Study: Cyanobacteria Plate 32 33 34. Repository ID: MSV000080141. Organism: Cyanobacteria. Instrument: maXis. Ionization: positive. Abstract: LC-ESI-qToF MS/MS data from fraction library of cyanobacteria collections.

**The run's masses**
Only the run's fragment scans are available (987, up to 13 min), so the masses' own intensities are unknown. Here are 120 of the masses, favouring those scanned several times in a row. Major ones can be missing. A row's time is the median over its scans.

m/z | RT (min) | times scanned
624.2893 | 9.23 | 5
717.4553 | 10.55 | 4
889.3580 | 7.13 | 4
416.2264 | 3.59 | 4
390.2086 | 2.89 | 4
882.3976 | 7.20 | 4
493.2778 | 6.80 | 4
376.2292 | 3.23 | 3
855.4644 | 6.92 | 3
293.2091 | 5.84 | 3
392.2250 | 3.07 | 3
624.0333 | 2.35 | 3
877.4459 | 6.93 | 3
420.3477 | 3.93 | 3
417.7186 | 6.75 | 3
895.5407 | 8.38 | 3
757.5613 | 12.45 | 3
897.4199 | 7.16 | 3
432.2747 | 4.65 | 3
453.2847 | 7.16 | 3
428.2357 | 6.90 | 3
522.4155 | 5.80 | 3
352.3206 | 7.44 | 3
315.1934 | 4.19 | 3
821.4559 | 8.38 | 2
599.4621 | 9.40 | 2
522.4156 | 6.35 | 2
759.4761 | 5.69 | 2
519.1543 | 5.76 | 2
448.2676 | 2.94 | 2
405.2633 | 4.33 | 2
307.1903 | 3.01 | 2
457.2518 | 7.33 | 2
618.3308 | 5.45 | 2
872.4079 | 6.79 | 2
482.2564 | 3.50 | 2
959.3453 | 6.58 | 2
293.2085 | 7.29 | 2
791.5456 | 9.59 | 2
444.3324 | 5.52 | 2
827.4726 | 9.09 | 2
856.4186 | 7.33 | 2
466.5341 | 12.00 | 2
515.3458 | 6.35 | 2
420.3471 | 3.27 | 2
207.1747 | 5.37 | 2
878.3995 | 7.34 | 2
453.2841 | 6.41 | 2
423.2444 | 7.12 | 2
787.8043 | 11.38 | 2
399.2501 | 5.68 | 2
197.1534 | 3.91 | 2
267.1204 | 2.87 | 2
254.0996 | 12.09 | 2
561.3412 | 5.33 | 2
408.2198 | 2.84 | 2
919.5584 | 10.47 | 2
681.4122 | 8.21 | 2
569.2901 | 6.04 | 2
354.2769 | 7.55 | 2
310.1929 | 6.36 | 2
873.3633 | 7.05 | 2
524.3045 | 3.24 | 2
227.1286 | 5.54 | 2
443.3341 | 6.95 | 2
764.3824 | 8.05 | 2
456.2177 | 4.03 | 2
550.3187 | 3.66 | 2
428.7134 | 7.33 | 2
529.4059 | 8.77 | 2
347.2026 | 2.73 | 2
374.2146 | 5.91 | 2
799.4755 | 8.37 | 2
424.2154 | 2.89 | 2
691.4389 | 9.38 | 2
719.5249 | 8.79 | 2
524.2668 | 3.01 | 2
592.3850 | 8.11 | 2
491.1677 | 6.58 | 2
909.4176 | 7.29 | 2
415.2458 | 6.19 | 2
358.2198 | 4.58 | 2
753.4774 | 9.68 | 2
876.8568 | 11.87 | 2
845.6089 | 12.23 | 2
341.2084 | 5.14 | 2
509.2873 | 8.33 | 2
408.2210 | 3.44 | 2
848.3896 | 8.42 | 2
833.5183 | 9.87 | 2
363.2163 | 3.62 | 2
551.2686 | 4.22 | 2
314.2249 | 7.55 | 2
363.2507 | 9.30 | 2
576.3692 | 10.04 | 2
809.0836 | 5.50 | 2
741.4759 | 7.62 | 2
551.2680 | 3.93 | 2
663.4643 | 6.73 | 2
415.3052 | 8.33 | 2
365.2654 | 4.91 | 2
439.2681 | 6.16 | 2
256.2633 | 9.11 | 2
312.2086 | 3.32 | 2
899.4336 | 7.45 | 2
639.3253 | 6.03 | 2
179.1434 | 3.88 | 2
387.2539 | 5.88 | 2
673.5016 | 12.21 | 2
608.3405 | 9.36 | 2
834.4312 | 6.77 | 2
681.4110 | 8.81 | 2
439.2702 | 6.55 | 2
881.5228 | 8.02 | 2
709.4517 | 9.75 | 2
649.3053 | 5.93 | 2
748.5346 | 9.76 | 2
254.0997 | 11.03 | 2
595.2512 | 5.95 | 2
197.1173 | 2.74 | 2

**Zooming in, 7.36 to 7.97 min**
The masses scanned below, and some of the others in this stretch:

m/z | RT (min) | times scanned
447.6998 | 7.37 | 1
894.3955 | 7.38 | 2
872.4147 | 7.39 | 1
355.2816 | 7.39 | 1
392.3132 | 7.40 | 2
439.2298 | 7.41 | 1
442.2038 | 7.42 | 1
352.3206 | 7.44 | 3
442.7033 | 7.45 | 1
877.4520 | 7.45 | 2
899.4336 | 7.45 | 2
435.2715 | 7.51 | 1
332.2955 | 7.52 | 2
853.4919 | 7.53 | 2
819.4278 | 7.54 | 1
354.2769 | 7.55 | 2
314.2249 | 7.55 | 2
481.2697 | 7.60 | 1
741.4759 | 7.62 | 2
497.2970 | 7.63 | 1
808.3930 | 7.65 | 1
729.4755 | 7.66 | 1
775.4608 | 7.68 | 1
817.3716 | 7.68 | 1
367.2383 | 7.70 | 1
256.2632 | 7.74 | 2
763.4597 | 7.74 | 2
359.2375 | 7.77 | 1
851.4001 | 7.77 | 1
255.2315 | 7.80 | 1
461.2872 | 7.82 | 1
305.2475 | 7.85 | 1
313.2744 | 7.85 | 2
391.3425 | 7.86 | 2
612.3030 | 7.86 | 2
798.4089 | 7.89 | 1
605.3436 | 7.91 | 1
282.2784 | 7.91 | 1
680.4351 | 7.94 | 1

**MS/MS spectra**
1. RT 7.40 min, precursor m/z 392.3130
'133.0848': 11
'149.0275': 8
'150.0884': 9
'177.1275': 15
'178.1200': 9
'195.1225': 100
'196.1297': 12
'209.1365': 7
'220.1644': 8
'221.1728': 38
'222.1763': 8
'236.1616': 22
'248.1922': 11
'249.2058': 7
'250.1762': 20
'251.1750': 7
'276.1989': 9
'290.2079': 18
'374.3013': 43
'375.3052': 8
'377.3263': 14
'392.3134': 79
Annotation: Mass differences fit H2O to 374.3013. Formula candidates: C19H42N3O5+, score 0.65. If right, neutral C19H41N3O5, [M+H]+. Under C19H42N3O5+: fragment formulas: 374.3013 C19H40N3O4+, 290.2079 C13H28N3O4+, 250.1762 C10H24N3O4+, 249.2058 C13H29O4+, 220.1644 C9H22N3O3+, 196.1297 C6H18N3O4+, 195.1225 C8H19O5+, 177.1275 C12H17O+.

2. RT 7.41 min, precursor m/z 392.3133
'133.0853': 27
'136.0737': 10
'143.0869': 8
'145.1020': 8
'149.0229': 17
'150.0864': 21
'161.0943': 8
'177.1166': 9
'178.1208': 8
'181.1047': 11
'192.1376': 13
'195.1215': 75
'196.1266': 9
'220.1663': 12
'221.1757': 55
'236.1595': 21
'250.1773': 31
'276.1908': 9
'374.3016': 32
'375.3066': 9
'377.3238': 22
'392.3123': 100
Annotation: Mass differences fit H2O to 374.3016. Small ions: 145.1020 C11H13+. Formula candidates: C19H42N3O5+, score 0.48.

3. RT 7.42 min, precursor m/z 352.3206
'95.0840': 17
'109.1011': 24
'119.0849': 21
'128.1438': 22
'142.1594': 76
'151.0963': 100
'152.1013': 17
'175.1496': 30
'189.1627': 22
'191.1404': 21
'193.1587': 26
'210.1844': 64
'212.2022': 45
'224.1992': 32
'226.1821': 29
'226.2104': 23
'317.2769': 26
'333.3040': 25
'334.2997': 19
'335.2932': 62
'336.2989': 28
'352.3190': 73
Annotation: Likely formula C22H41NO2 ([M+H]+, ion C22H42NO2+).
Assigned peaks:
352.3190 precursor
335.2932 C22H39O2+ (NH3 lost)
333.3040 C22H39NO+•
224.1992 C14H26NO+ (C8H16O lost)
212.2022 C13H26NO+ (C9H16O lost)
210.1844 C13H24NO+ (C9H18O lost)
193.1587 C13H21O+ (C9H21NO lost)
189.1627 C14H21+
142.1594 C9H20N+
128.1438 C8H18N+
119.0849 C9H11+
109.1011 C8H13+

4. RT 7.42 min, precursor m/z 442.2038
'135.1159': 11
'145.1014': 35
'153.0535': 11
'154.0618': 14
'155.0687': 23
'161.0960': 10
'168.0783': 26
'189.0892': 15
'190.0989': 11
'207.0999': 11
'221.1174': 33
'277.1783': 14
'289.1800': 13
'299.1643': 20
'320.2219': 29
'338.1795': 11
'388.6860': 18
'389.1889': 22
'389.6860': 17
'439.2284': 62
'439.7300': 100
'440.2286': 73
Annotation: Small ions: 145.1014 C11H13+.

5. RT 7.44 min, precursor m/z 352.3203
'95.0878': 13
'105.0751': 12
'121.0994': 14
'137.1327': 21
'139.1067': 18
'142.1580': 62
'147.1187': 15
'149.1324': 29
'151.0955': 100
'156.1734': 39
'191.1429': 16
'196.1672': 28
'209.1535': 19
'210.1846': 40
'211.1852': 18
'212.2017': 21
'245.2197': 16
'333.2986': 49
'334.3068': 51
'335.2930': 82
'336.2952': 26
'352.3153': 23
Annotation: Tentative composition C22H42NO2+.

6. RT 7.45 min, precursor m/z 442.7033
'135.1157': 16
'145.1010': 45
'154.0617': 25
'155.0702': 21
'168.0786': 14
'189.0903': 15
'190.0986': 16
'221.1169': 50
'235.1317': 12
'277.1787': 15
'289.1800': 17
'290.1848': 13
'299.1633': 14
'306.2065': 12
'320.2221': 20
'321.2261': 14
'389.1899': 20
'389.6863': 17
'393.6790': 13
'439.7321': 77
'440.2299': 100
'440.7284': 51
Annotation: Small ions: 145.1010 C11H13+.

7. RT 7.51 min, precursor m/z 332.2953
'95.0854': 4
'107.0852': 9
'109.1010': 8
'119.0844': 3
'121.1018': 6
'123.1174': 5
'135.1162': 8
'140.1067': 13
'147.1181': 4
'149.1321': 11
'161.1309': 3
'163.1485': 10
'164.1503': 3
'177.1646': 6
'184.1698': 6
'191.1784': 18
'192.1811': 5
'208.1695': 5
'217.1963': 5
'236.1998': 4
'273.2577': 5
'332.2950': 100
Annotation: Likely formula C22H37NO ([M+H]+, ion C22H38NO+).
Assigned peaks:
332.2950 precursor
273.2577 C20H33+ (C2H5NO lost)
236.1998 C15H26NO+ (C7H12 lost)
217.1963 C16H25+ (C6H13NO lost)
208.1695 C13H22NO+ (C9H16 lost)
191.1784 C14H23+ (C8H15NO lost)
184.1698 C11H22NO+ (C11H16 lost)
177.1646 C13H21+ (C9H17NO lost)
163.1485 C12H19+ (C10H19NO lost)
149.1321 C11H17+ (C11H21NO lost)
140.1067 C8H14NO+ (C14H24 lost)
135.1162 C10H15+ (C12H23NO lost)
123.1174 C9H15+
121.1018 C9H13+
119.0844 C9H11+
109.1010 C8H13+
107.0852 C8H11+
95.0854 C7H11+
Chance of each structure for C22H37NO [M+H]+:
CC(=O)NCC=C(C)CCC=C(C)CCC=C(C)CCC=C(C)C 21%
none of these 79%

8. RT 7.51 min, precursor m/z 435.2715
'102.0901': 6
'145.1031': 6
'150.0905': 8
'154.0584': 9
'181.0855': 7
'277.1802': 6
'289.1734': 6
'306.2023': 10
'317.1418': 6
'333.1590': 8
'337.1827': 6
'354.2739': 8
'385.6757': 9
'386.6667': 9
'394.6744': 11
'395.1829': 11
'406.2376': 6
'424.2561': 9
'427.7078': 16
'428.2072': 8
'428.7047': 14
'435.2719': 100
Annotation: Tentative composition C23H40NaO6+. Another ion of the same compound would help confirm this.

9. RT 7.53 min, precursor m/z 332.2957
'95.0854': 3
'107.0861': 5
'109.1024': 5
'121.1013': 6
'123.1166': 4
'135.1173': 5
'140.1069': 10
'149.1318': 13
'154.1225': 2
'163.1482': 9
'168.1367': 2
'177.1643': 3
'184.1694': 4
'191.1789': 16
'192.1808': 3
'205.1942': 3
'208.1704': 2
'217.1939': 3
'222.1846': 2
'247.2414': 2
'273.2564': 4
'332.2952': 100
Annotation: Likely formula C22H37NO ([M+H]+, ion C22H38NO+).
Assigned peaks:
332.2952 precursor
273.2564 C20H33+ (C2H5NO lost)
247.2414 C18H31+ (C4H7NO lost)
222.1846 C14H24NO+ (C8H14 lost)
217.1939 C16H25+ (C6H13NO lost)
208.1704 C13H22NO+ (C9H16 lost)
205.1942 C15H25+ (C7H13NO lost)
191.1789 C14H23+ (C8H15NO lost)
184.1694 C11H22NO+ (C11H16 lost)
177.1643 C13H21+ (C9H17NO lost)
163.1482 C12H19+ (C10H19NO lost)
154.1225 C9H16NO+ (C13H22 lost)
149.1318 C11H17+ (C11H21NO lost)
140.1069 C8H14NO+ (C14H24 lost)
135.1173 C10H15+ (C12H23NO lost)
123.1166 C9H15+
121.1013 C9H13+
107.0861 C8H11+
95.0854 C7H11+
Chance of each structure for C22H37NO [M+H]+:
CC(=O)NCC=C(C)CCC=C(C)CCC=C(C)CCC=C(C)C 22%
none of these 78%

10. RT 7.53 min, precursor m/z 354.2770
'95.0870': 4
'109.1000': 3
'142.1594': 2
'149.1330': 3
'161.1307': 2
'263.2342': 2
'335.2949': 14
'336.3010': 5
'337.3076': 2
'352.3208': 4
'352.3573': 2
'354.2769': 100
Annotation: Appears at about the same time as scan 7, and the two masses fit one molecule, C22H37NO, as [M+H]+ there and [M+Na]+ here. So this ion is probably C22H37NNaO+.

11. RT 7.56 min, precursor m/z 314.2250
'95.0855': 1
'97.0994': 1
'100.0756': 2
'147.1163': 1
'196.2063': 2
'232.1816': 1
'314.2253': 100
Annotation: Small ions: 95.0855 C7H11+. Formula candidates: C19H28N3O+, score 0.16.

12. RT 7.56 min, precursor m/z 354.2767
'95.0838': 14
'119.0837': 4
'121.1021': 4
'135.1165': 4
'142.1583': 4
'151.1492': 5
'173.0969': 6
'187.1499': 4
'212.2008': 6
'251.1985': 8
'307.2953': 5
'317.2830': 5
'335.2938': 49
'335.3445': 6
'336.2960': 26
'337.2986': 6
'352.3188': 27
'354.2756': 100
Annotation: Appears at about the same time as scan 7, and the two masses fit one molecule, C22H37NO, as [M+H]+ there and [M+Na]+ here. The ion is then C22H37NNaO+.

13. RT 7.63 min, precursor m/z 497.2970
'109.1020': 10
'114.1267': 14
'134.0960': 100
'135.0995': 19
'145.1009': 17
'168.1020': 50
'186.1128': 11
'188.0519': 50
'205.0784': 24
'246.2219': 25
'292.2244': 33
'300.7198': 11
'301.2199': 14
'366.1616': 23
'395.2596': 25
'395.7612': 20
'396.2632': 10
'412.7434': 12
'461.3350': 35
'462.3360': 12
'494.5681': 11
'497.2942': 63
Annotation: Small ions: 145.1009 C11H13+, 134.0960 C9H12N+, 114.1267 C7H16N+, 109.1020 C8H13+.

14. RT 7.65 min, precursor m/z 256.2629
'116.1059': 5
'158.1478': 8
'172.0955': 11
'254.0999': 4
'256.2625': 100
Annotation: Tentative composition C16H34NO+. A better scan would help confirm this.

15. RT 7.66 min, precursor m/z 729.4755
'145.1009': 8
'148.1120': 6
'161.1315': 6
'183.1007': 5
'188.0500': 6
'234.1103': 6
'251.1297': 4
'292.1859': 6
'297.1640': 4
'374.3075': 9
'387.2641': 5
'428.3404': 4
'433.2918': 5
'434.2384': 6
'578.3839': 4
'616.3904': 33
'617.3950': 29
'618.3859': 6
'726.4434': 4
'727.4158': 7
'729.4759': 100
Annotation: Likely formula C38H66N4O8 ([M+Na]+, ion C38H66N4NaO8+). A better scan would help confirm this.
Assigned peaks:
729.4759 precursor
616.3904 C32H55N3NaO7+ (C6H11NO lost)
374.3075 C24H40NO2+
292.1859 C12H26N3O5+
251.1297 C15H15N4+
234.1103 C11H17NNaO3+
183.1007 C10H15O3+
161.1315 C12H17+
148.1120 C10H14N+
145.1009 C11H13+

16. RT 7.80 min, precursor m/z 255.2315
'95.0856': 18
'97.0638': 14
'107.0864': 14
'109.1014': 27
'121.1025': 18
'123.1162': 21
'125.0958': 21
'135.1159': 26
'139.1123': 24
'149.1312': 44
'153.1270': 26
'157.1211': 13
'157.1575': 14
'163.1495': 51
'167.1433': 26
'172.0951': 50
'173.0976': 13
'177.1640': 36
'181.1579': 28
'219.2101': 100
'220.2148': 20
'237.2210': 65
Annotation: The ion is C16H31O2+.
Assigned peaks:
237.2210 C16H29O+ (H2O lost)
219.2101 C16H27+ (2 H2O lost)
181.1579 C12H21O+ (C4H10O lost)
177.1640 C13H21+
167.1433 C11H19O+ (C5H12O lost)
157.1211 C9H17O2+ (C7H14 lost)
153.1270 C10H17O+ (C6H14O lost)
139.1123 C9H15O+ (C7H16O lost)
135.1159 C10H15+
125.0958 C8H13O+ (C8H18O lost)
123.1162 C9H15+ (C7H16O2 lost)
109.1014 C8H13+ (C8H18O2 lost)
107.0864 C8H11+
97.0638 C6H9O+ (C10H22O lost)
95.0856 C7H11+ (C9H20O2 lost)

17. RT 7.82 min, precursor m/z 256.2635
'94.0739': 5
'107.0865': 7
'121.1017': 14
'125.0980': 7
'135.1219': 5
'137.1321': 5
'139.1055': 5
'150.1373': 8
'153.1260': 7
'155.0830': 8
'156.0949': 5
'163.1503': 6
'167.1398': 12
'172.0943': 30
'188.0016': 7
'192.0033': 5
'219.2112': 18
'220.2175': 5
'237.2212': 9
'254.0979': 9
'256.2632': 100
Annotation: Tentative composition C16H34NO+. A better scan would help confirm this.

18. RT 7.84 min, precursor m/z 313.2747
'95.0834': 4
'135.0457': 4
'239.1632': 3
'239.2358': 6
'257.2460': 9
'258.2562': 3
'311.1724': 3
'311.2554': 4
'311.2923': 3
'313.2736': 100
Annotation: The ion is C19H37O3+.

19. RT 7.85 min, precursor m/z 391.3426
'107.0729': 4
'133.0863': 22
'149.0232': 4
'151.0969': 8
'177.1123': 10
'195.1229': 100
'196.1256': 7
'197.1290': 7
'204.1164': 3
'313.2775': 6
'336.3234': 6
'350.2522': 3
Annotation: [M+H]+ of C22H46O5; a weak lead is 2-[2-[2-(2-tetradecoxyethoxy)ethoxy]ethoxy]ethanol, CCCCCCCCCCCCCCOCCOCCOCCOCCO or something close to it. Likely class: Organooxygen compounds.
Assigned peaks:
195.1229 C8H19O5+ (C14H28 lost)
151.0969 C6H15O4+

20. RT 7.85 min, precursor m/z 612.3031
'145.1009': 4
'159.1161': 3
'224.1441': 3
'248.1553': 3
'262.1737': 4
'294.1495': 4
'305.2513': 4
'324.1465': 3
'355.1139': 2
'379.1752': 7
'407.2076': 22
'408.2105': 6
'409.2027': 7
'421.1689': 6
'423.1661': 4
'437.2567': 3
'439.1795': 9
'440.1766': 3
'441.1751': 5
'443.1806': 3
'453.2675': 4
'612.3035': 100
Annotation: Small ions: 159.1161 C12H15+, 145.1009 C11H13+.

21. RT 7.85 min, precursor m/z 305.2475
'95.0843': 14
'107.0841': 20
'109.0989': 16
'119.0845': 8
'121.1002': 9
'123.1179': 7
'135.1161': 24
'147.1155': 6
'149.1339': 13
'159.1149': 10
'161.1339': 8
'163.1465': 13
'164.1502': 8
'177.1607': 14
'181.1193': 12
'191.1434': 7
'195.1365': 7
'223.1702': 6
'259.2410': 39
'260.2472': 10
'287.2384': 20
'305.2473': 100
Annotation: The ion is C20H33O2+. A better scan would help confirm this.

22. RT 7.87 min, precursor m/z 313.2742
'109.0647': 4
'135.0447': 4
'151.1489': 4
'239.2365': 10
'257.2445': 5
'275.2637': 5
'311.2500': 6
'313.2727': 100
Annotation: Tentative composition C19H37O3+.

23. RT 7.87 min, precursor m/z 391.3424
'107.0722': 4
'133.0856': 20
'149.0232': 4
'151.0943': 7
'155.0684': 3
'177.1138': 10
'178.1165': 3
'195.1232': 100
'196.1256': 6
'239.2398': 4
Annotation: [M+H]+ of C22H46O5; a weak lead is 2-[2-[2-(2-tetradecoxyethoxy)ethoxy]ethoxy]ethanol, CCCCCCCCCCCCCCOCCOCCOCCOCCO or something close to it.
Assigned peaks:
195.1232 C8H19O5+ (C14H28 lost)

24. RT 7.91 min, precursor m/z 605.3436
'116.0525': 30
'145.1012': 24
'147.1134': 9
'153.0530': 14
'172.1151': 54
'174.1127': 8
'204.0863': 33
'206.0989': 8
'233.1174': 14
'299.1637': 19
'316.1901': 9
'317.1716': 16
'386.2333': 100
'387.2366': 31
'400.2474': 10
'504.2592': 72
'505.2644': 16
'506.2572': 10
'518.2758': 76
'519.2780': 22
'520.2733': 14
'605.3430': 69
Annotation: Small ions: 145.1012 C11H13+.

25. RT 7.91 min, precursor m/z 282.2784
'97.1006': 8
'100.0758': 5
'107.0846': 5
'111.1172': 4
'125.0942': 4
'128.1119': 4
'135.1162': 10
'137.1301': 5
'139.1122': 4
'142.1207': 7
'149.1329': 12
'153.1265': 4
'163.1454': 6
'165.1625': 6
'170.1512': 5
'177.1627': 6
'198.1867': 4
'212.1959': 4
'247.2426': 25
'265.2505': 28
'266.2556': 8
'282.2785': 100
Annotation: The ion is C18H36NO+.

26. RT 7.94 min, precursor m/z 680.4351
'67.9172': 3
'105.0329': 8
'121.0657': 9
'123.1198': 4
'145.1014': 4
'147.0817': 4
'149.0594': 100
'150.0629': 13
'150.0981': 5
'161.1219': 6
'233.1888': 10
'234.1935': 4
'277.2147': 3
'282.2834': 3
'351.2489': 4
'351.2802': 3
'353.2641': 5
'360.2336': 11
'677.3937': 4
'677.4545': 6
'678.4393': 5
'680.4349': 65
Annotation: Tentative composition C37H62NO10+. Another ion of the same compound would help confirm this.
Assigned peaks:
680.4349 precursor
360.2336 C25H30NO+
233.1888 C16H25O+
149.0594 C9H9O2+
145.1014 C11H13+
121.0657 C8H9O+
105.0329 C7H5O+

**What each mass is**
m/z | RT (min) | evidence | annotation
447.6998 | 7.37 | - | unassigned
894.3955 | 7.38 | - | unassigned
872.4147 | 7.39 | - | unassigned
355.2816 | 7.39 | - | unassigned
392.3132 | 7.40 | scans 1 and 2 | unassigned
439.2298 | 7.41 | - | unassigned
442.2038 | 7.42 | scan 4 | unassigned
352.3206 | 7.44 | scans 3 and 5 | probably C22H41NO2 [M+H]+
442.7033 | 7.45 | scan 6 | unassigned
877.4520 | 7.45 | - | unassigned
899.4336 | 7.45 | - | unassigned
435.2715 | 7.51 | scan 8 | tentatively C23H40NaO6+
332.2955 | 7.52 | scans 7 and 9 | probably C22H37NO [M+H]+
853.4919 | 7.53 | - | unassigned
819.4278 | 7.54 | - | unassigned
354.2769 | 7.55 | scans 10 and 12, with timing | probably [M+Na]+ of the molecule that gives 332.2955 (C22H37NO)
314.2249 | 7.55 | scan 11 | unassigned
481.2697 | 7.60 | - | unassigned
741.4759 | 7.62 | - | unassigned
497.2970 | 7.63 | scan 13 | unassigned
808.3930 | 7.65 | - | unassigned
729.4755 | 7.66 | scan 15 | probably C38H66N4O8 [M+Na]+
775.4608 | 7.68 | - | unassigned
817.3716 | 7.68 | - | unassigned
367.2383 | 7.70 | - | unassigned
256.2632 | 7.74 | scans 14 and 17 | tentatively C16H34NO+
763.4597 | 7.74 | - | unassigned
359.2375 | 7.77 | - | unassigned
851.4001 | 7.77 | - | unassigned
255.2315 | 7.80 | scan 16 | C16H31O2+
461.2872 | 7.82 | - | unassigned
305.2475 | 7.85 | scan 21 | probably C20H33O2+
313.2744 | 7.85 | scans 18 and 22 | probably C19H37O3+
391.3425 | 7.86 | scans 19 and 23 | tentatively 2-[2-[2-(2-tetradecoxyethoxy)ethoxy]ethoxy]ethanol or an isomer, C22H46O5 [M+H]+, usually a lab contaminant
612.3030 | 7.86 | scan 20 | unassigned
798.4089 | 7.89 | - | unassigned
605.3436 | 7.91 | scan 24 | unassigned
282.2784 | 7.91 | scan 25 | probably C18H36NO+
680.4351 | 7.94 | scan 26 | tentatively C37H62NO10+, in a PEG-type series, so probably a contaminant

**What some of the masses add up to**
- At 7.52 min, 2 masses probably come from one molecule, C22H37NO: 332.2955 [M+H]+ and 354.2769 [M+Na]+.